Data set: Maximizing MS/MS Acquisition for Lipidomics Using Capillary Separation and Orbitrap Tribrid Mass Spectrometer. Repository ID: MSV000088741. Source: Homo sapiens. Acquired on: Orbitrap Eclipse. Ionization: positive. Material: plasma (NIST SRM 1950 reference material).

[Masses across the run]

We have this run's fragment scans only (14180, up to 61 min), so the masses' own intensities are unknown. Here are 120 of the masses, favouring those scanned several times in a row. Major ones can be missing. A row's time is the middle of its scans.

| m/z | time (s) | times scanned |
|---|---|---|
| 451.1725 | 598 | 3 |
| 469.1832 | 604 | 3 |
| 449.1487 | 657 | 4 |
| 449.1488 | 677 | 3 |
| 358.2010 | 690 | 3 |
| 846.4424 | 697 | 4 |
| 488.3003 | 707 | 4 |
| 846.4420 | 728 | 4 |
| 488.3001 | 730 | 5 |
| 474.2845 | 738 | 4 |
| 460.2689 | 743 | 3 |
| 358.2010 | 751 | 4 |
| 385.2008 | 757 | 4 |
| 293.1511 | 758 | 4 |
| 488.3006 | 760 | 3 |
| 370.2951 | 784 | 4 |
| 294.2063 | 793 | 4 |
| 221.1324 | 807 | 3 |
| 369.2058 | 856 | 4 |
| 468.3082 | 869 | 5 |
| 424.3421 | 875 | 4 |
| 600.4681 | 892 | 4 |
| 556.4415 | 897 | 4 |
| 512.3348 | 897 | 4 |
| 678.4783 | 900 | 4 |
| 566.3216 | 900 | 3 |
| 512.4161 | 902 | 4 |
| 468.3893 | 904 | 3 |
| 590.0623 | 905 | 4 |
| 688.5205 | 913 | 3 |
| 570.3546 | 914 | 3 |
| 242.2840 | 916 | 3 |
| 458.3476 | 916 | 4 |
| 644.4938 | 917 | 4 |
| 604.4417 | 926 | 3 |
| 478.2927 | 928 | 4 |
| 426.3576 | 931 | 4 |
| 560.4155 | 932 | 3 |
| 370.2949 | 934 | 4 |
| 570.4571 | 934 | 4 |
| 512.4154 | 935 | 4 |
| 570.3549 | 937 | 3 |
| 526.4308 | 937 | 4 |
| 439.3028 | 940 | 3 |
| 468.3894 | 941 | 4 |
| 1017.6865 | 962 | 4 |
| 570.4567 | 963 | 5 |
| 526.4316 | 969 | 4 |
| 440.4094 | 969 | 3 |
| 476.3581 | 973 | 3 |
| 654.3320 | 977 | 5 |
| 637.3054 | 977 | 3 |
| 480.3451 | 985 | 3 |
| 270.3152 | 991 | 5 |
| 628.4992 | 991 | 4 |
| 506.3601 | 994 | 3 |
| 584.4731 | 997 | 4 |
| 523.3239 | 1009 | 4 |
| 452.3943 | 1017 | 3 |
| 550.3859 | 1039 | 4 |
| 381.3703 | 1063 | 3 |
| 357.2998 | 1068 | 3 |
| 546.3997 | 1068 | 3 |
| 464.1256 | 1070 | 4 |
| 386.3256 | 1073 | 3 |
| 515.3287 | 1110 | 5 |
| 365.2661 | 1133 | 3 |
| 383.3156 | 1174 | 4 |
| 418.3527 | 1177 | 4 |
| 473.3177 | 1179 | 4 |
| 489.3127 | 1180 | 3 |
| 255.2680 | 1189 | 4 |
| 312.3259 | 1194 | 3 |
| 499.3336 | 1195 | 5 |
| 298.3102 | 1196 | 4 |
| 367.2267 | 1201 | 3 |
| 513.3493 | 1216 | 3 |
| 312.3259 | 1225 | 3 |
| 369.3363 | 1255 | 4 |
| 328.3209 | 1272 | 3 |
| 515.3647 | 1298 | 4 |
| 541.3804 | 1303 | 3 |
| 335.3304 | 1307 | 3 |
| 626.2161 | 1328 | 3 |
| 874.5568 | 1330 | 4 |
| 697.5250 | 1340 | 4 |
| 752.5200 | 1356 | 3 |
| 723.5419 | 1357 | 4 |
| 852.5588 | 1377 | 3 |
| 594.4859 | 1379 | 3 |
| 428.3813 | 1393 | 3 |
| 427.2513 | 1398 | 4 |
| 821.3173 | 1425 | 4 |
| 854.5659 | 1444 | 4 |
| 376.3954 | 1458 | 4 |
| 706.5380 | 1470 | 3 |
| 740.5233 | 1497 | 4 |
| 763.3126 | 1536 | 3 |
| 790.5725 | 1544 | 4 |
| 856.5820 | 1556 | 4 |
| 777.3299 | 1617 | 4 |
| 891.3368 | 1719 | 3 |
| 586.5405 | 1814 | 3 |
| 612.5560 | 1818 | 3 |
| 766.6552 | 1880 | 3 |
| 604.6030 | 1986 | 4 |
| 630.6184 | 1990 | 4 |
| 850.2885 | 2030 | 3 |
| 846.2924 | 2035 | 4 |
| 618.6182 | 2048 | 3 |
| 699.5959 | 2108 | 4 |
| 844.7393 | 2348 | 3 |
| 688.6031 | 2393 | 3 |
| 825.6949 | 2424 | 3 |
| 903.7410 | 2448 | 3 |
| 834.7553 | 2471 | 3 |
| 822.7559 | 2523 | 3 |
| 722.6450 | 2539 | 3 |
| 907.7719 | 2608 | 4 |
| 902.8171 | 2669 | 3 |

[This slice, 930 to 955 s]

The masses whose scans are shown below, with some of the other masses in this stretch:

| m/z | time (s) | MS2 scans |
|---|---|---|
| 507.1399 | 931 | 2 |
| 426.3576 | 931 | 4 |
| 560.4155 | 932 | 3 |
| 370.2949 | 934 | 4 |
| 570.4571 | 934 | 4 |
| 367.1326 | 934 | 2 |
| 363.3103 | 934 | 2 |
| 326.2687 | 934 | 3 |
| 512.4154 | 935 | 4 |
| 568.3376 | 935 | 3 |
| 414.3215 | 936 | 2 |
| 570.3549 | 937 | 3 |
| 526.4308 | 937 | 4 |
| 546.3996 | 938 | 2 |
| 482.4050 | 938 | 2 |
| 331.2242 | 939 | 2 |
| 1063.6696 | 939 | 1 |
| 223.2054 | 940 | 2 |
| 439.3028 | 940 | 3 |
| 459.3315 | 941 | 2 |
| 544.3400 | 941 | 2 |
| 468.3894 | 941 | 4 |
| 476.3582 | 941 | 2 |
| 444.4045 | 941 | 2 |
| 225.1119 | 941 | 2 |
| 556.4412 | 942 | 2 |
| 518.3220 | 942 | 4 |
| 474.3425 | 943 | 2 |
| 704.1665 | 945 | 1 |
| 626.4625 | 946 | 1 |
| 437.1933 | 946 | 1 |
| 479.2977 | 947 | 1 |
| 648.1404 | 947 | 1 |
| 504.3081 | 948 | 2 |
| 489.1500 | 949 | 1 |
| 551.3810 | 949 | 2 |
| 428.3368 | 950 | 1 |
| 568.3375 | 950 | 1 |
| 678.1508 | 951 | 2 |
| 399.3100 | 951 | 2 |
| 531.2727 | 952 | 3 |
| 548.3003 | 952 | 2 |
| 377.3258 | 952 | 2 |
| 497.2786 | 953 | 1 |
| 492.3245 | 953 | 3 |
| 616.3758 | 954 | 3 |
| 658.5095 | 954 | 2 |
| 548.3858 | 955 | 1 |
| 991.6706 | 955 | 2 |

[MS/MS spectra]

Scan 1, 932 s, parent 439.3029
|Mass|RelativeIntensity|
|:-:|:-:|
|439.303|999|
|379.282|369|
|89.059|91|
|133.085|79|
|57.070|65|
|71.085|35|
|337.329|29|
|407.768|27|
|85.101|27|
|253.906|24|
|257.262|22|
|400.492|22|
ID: Likely formula C23H44O6 ([M+Na]+, ion C23H44NaO6+). Estimated probability 0.95.
Peak formulas, by exact mass: 57.070: C4H9+; 71.085: C5H11+; 85.101: C6H13+; 379.282: C21H40NaO4+; 439.303: C23H44NaO6+ precursor

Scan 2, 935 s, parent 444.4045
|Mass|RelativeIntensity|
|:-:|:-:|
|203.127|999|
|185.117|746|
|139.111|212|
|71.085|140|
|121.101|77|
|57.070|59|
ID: Likely formula C26H50O4 ([M+NH4]+, ion C26H54NO4+). Estimated probability 0.96.
Peak formulas, by exact mass: 57.070: C4H9+; 71.085: C5H11+; 121.101: C9H13+; 139.111: C9H15O+; 185.117: C10H17O3+; 203.127: C10H19O4+
Possible structures for C26H50O4 [M+NH4]+ (probability): bis (2ethylhexyl) sebacate, CCCCC(CC)COC(=O)CCCCCCCCC(=O)OCC(CC)CCCC (0.22); Dioctyl sebacate, CCCCCCCCOC(=O)CCCCCCCCC(=O)OCCCCCCCC (0.08); not listed (0.70)

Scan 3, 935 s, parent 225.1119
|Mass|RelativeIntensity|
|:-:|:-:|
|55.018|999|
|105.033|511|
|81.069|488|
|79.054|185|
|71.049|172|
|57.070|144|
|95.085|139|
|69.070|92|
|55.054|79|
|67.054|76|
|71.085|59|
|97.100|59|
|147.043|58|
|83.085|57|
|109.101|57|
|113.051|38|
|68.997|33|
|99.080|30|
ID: Likely formula C12H16O4 ([M+H]+, ion C12H17O4+). Estimated probability 0.90.
Peak formulas, by exact mass: 55.018: C3H3O+; 55.054: C4H7+; 57.070: C4H9+; 67.054: C5H7+; 69.070: C5H9+; 71.049: C4H7O+; 71.085: C5H11+; 79.054: C6H7+; 81.069: C6H9+; 83.085: C6H11+; 95.085: C7H11+; 97.100: C7H13+; 105.033: C7H5O+; 109.101: C8H13+; 147.043: C9H7O2+
Possible structures for C12H16O4 [M+H]+ (probability): (2-prop-2-enoyloxycyclohexyl) prop-2-enoate, C=CC(=O)OC1CCCCC1OC(=O)C=C (0.08); (4-prop-2-enoyloxycyclohexyl) prop-2-enoate, C=CC(=O)OC1CCC(OC(=O)C=C)CC1 (0.08); (3-prop-2-enoyloxycyclohexyl) prop-2-enoate, C=CC(=O)OC1CCCC(OC(=O)C=C)C1 (0.03); not listed (0.81)

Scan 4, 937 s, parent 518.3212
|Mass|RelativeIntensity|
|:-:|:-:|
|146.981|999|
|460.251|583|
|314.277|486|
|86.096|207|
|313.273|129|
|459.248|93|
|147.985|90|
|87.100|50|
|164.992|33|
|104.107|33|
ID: The ion is C24H50NNaO7P+. Possibly formed in the source. Estimated probability 1.00.
Peak formulas, by exact mass: 86.096: C5H12N+; 146.981: C2H5NaO4P+; 313.273: C19H37O3+; 459.248: C21H41NaO7P+

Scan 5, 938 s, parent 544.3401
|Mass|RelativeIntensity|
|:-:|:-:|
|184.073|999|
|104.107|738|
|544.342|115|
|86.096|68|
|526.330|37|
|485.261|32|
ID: Level 3: LPC 20:4 | C28H50NO7P | [M+H]+.
Peak formulas, by exact mass: 86.096: C5H12N+; 104.107: C5H14NO+; 184.073: C5H15NO4P+; 544.342: C28H51NO7P+ precursor

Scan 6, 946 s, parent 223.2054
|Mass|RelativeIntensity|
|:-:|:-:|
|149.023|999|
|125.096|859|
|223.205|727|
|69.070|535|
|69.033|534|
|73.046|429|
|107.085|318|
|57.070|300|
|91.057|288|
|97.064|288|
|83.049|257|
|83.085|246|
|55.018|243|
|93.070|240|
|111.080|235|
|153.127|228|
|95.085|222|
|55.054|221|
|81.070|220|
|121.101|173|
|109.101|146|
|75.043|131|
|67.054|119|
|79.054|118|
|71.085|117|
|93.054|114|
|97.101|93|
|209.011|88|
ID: Likely formula C15H26O ([M+H]+, ion C15H27O+). Estimated probability 0.94.
Peak formulas, by exact mass: 55.018: C3H3O+; 55.054: C4H7+; 57.070: C4H9+; 67.054: C5H7+; 69.033: C4H5O+; 69.070: C5H9+; 71.085: C5H11+; 79.054: C6H7+; 81.070: C6H9+; 83.049: C5H7O+; 83.085: C6H11+; 93.070: C7H9+; 95.085: C7H11+; 97.064: C6H9O+; 97.101: C7H13+; 107.085: C8H11+; 109.101: C8H13+; 111.080: C7H11O+; 121.101: C9H13+; 125.096: C8H13O+; 153.127: C10H17O+; 223.205: C15H27O+ precursor

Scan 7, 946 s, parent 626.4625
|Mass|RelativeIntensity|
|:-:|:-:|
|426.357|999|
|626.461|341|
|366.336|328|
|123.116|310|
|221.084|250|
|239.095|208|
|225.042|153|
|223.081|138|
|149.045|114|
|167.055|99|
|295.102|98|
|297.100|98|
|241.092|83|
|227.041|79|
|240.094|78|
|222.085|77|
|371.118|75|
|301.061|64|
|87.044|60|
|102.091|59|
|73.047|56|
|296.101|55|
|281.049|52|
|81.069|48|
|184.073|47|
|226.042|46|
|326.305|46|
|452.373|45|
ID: Tentative composition C35H64NO8+. Estimated probability 0.53.
Peak formulas, by exact mass: 81.069: C6H9+; 87.044: C4H7O2+; 102.091: C5H12NO+; 123.116: C9H15+; 149.045: C5H9O5+; 167.055: C5H11O6+; 223.081: C8H15O7+; 241.092: C8H17O8+; 326.305: C20H40NO2+; 366.336: C23H44NO2+; 426.357: C25H48NO4+; 452.373: C27H50NO4+; 626.461: C35H64NO8+ precursor

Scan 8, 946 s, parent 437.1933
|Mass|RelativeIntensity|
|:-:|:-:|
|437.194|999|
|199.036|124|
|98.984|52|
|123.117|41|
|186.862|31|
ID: Tentative composition C24H30NaO6+. Estimated probability 0.89.
Peak formulas, by exact mass: 123.117: C9H15+; 199.036: C10H8NaO3+; 437.194: C24H30NaO6+ precursor

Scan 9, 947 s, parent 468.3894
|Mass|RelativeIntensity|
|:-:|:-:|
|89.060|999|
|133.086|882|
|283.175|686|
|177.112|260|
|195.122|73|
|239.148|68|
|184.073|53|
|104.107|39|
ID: Likely formula C24H50O7 ([M+NH4]+, ion C24H54NO7+). Estimated probability 0.84.
Peak formulas, by exact mass: 195.122: C8H19O5+; 239.148: C10H23O6+; 283.175: C12H27O7+
Possible structures for C24H50O7 [M+NH4]+ (probability): Hexaethylene glycol monododecyl ether, CCCCCCCCCCCCOCCOCCOCCOCCOCCOCCO (0.38); CCCCCCCCCCC(C)OCCOCCOCCOCCOCCOCCO (in silico) (0.05); not listed (0.57)

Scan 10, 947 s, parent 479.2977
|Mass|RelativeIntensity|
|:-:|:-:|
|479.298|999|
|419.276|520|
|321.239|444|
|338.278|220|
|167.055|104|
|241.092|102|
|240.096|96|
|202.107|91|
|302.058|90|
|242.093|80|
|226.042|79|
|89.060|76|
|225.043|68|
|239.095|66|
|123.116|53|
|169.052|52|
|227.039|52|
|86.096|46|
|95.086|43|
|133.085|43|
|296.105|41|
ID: Likely formula C25H44O7 ([M+Na]+, ion C25H44NaO7+). This ion alone may not settle the call. Estimated probability 0.88.
Peak formulas, by exact mass: 95.086: C7H11+; 123.116: C9H15+; 167.055: C5H11O6+; 321.239: C18H34NaO3+; 419.276: C23H40NaO5+; 479.298: C25H44NaO7+ precursor

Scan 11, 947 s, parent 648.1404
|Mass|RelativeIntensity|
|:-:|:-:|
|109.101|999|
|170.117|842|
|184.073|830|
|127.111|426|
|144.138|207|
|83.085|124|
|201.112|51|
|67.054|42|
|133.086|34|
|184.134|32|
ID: Ranked ion formulas (unconfirmed): C25H30NO19+, score 0.88. If C25H30NO19+: fragments: 201.112 C10H17O4+, 170.117 C9H16NO2+, 127.111 C8H15O+, 109.101 C8H13+, 83.085 C6H11+, 67.054 C5H7+. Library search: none.

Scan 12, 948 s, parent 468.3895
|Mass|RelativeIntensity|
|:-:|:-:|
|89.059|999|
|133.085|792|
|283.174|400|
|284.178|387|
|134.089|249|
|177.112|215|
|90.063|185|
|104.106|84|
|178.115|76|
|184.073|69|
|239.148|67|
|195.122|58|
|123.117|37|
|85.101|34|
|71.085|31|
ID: Likely formula C24H50O7 ([M+NH4]+, ion C24H54NO7+). Estimated probability 0.82.
Peak formulas, by exact mass: 195.122: C8H19O5+; 239.148: C10H23O6+; 283.174: C12H27O7+
Possible structures for C24H50O7 [M+NH4]+ (probability): Hexaethylene glycol monododecyl ether, CCCCCCCCCCCCOCCOCCOCCOCCOCCOCCO (0.16); CCCCCCCCCCC(C)OCCOCCOCCOCCOCCOCCO (in silico) (0.06); CCCCCCCC(CCCC)OCCOCCOCCOCCOCCOCCO (0.06); CCCCCCCCCC(CC)OCCOCCOCCOCCOCCOCCO (in silico) (0.03); not listed (0.69)

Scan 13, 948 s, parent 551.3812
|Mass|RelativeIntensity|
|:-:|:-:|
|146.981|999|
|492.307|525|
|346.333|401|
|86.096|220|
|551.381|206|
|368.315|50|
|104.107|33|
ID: Mass differences fit C3H9N to 492.307. Low-mass fragments fit 86.096 C5H12N+. Often a marker: 86.096 (leucine or isoleucine immonium); isomers are possible. Formula: undetermined. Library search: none.

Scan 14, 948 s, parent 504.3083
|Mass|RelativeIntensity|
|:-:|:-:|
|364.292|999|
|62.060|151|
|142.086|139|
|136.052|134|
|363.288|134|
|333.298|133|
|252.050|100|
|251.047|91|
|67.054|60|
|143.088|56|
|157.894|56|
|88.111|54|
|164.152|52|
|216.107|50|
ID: Tentative composition C25H47NO7P+.

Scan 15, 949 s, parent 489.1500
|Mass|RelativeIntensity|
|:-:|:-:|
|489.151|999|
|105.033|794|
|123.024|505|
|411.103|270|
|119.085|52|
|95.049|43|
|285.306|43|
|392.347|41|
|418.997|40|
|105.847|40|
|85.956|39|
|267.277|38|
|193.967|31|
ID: Tentative composition C32H22FO4+. Estimated probability 0.57.
Peak formulas, by exact mass: 123.024: C7H4FO+; 489.151: C32H22FO4+ precursor

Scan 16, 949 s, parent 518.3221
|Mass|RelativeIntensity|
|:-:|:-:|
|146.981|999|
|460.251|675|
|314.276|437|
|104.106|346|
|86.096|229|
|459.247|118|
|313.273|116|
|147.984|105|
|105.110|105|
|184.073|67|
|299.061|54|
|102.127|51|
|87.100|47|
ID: Tentatively the lipid LPC 16:0 (C24H50NO7P, [M+Na]+). Estimated probability 0.68.
Peak formulas, by exact mass: 86.096: C5H12N+; 102.127: C6H16N+; 104.106: C5H14NO+; 146.981: C2H5NaO4P+; 313.273: C19H37O3+; 459.247: C21H41NaO7P+

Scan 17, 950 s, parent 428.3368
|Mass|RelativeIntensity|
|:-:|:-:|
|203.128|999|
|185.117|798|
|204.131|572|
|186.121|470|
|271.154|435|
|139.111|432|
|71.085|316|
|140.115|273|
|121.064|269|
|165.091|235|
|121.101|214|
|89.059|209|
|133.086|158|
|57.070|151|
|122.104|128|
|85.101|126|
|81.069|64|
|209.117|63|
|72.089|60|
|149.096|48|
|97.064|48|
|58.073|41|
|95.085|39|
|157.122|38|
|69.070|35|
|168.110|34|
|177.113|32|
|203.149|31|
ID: Tentative composition C24H46NO5+. Estimated probability 0.69.
Peak formulas, by exact mass: 57.070: C4H9+; 71.085: C5H11+; 81.069: C6H9+; 85.101: C6H13+; 97.064: C6H9O+; 121.064: C8H9O+; 121.101: C9H13+; 139.111: C9H15O+; 149.096: C10H13O+; 165.091: C10H13O2+; 185.117: C10H17O3+; 203.128: C10H19O4+; 209.117: C12H17O3+

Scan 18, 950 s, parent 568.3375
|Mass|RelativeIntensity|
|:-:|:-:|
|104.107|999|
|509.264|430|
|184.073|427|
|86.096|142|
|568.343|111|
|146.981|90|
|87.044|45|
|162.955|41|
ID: Tentative composition C28H52NNaO7P+. Estimated probability 0.77. Class: Glycerophospholipids.
Peak formulas, by exact mass: 86.096: C5H12N+; 87.044: C4H7O2+; 104.107: C5H14NO+; 146.981: C2H5NaO4P+; 509.264: C25H43NaO7P+

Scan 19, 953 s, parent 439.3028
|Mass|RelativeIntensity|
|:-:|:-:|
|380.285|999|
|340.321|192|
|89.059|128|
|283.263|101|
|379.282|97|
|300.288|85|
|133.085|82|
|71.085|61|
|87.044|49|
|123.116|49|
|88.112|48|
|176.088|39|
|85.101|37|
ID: The ion is C23H44NaO6+. This ion alone may not settle the call. Some main peaks are unassigned, so the spectrum may be mixed.

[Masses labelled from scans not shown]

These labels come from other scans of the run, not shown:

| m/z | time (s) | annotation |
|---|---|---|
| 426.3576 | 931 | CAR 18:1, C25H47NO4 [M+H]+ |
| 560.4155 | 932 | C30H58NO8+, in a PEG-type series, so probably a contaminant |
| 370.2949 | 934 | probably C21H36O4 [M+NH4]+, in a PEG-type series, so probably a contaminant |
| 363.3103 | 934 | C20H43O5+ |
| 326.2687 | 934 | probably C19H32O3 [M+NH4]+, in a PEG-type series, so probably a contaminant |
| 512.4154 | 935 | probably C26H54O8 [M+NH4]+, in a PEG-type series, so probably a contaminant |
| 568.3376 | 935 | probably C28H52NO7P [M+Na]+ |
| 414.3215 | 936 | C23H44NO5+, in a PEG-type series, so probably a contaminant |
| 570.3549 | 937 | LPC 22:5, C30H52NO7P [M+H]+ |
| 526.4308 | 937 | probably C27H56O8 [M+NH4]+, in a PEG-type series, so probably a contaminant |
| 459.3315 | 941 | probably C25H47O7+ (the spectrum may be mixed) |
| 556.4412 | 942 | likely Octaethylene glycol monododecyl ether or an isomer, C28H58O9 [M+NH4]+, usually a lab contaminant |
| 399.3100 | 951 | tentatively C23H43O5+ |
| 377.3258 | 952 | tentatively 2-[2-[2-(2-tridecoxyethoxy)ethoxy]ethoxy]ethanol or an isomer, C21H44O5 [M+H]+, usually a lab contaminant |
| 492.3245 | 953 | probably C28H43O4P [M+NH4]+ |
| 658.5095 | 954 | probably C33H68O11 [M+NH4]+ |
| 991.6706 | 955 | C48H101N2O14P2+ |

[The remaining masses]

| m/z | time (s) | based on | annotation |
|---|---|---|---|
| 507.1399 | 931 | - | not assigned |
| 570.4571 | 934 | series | likely a PEG-type polymer or detergent, one of a series with steps of C2H4O |
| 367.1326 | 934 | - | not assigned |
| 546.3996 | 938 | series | likely a PEG-type polymer or detergent, one of a series with steps of C2H4O |
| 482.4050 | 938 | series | likely a PEG-type polymer or detergent, one of a series with steps of C2H4O |
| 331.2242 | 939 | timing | probably [M+Na]+ of the molecule that gives 326.2687 (C19H32O3), in a PEG-type series, so probably a contaminant |
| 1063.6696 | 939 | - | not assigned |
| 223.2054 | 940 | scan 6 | probably C15H26O [M+H]+ |
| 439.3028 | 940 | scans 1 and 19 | probably C23H44O6 [M+Na]+ |
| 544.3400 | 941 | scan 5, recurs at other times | LPC 20:4, C28H50NO7P [M+H]+ (perhaps background, or a peak's tail) |
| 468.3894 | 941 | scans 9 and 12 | probably C24H50O7 [M+NH4]+, in a PEG-type series, so probably a contaminant |
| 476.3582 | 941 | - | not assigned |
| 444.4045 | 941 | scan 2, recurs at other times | probably C26H50O4 [M+NH4]+ (perhaps background, or a peak's tail) |
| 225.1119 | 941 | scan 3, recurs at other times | probably C12H16O4 [M+H]+ (perhaps background, or a peak's tail) |
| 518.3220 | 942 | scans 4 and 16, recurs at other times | tentatively LPC 16:0, C24H50NO7P [M+Na]+ (perhaps background, or a peak's tail) |
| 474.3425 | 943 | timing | probably [M+NH4]+ of the molecule that gives 479.2977 (C25H44O7) |
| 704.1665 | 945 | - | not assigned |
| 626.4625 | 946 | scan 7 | tentatively C35H64NO8+ |
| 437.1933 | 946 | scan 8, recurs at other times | tentatively C24H30NaO6+ (perhaps background, or a peak's tail) |
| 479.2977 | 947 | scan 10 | probably C25H44O7 [M+Na]+ |
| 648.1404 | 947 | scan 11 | not assigned |
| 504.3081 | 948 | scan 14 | tentatively C25H47NO7P+ |
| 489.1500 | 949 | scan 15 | tentatively C32H22FO4+ |
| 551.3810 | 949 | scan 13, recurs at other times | not assigned (perhaps background, or a peak's tail) |
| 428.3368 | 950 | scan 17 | tentatively C24H46NO5+ |
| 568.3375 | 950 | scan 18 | tentatively C28H52NNaO7P+ |
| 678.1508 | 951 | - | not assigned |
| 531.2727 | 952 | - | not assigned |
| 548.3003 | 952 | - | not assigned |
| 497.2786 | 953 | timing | probably [M+Na]+ of the molecule that gives 492.3245 (C28H43O4P) |
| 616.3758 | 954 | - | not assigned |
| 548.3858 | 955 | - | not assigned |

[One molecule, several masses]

- At 934 s, 2 masses probably come from one molecule, C19H32O3, in a PEG-type series, so probably a contaminant: 326.2687 [M+NH4]+ and 331.2242 [M+Na]+.
- At 947 s, 2 masses probably come from one molecule, C25H44O7: 479.2977 [M+Na]+ and 474.3425 [M+NH4]+.
- At 953 s, 2 masses probably come from one molecule, C28H43O4P: 492.3245 [M+NH4]+ and 497.2786 [M+Na]+.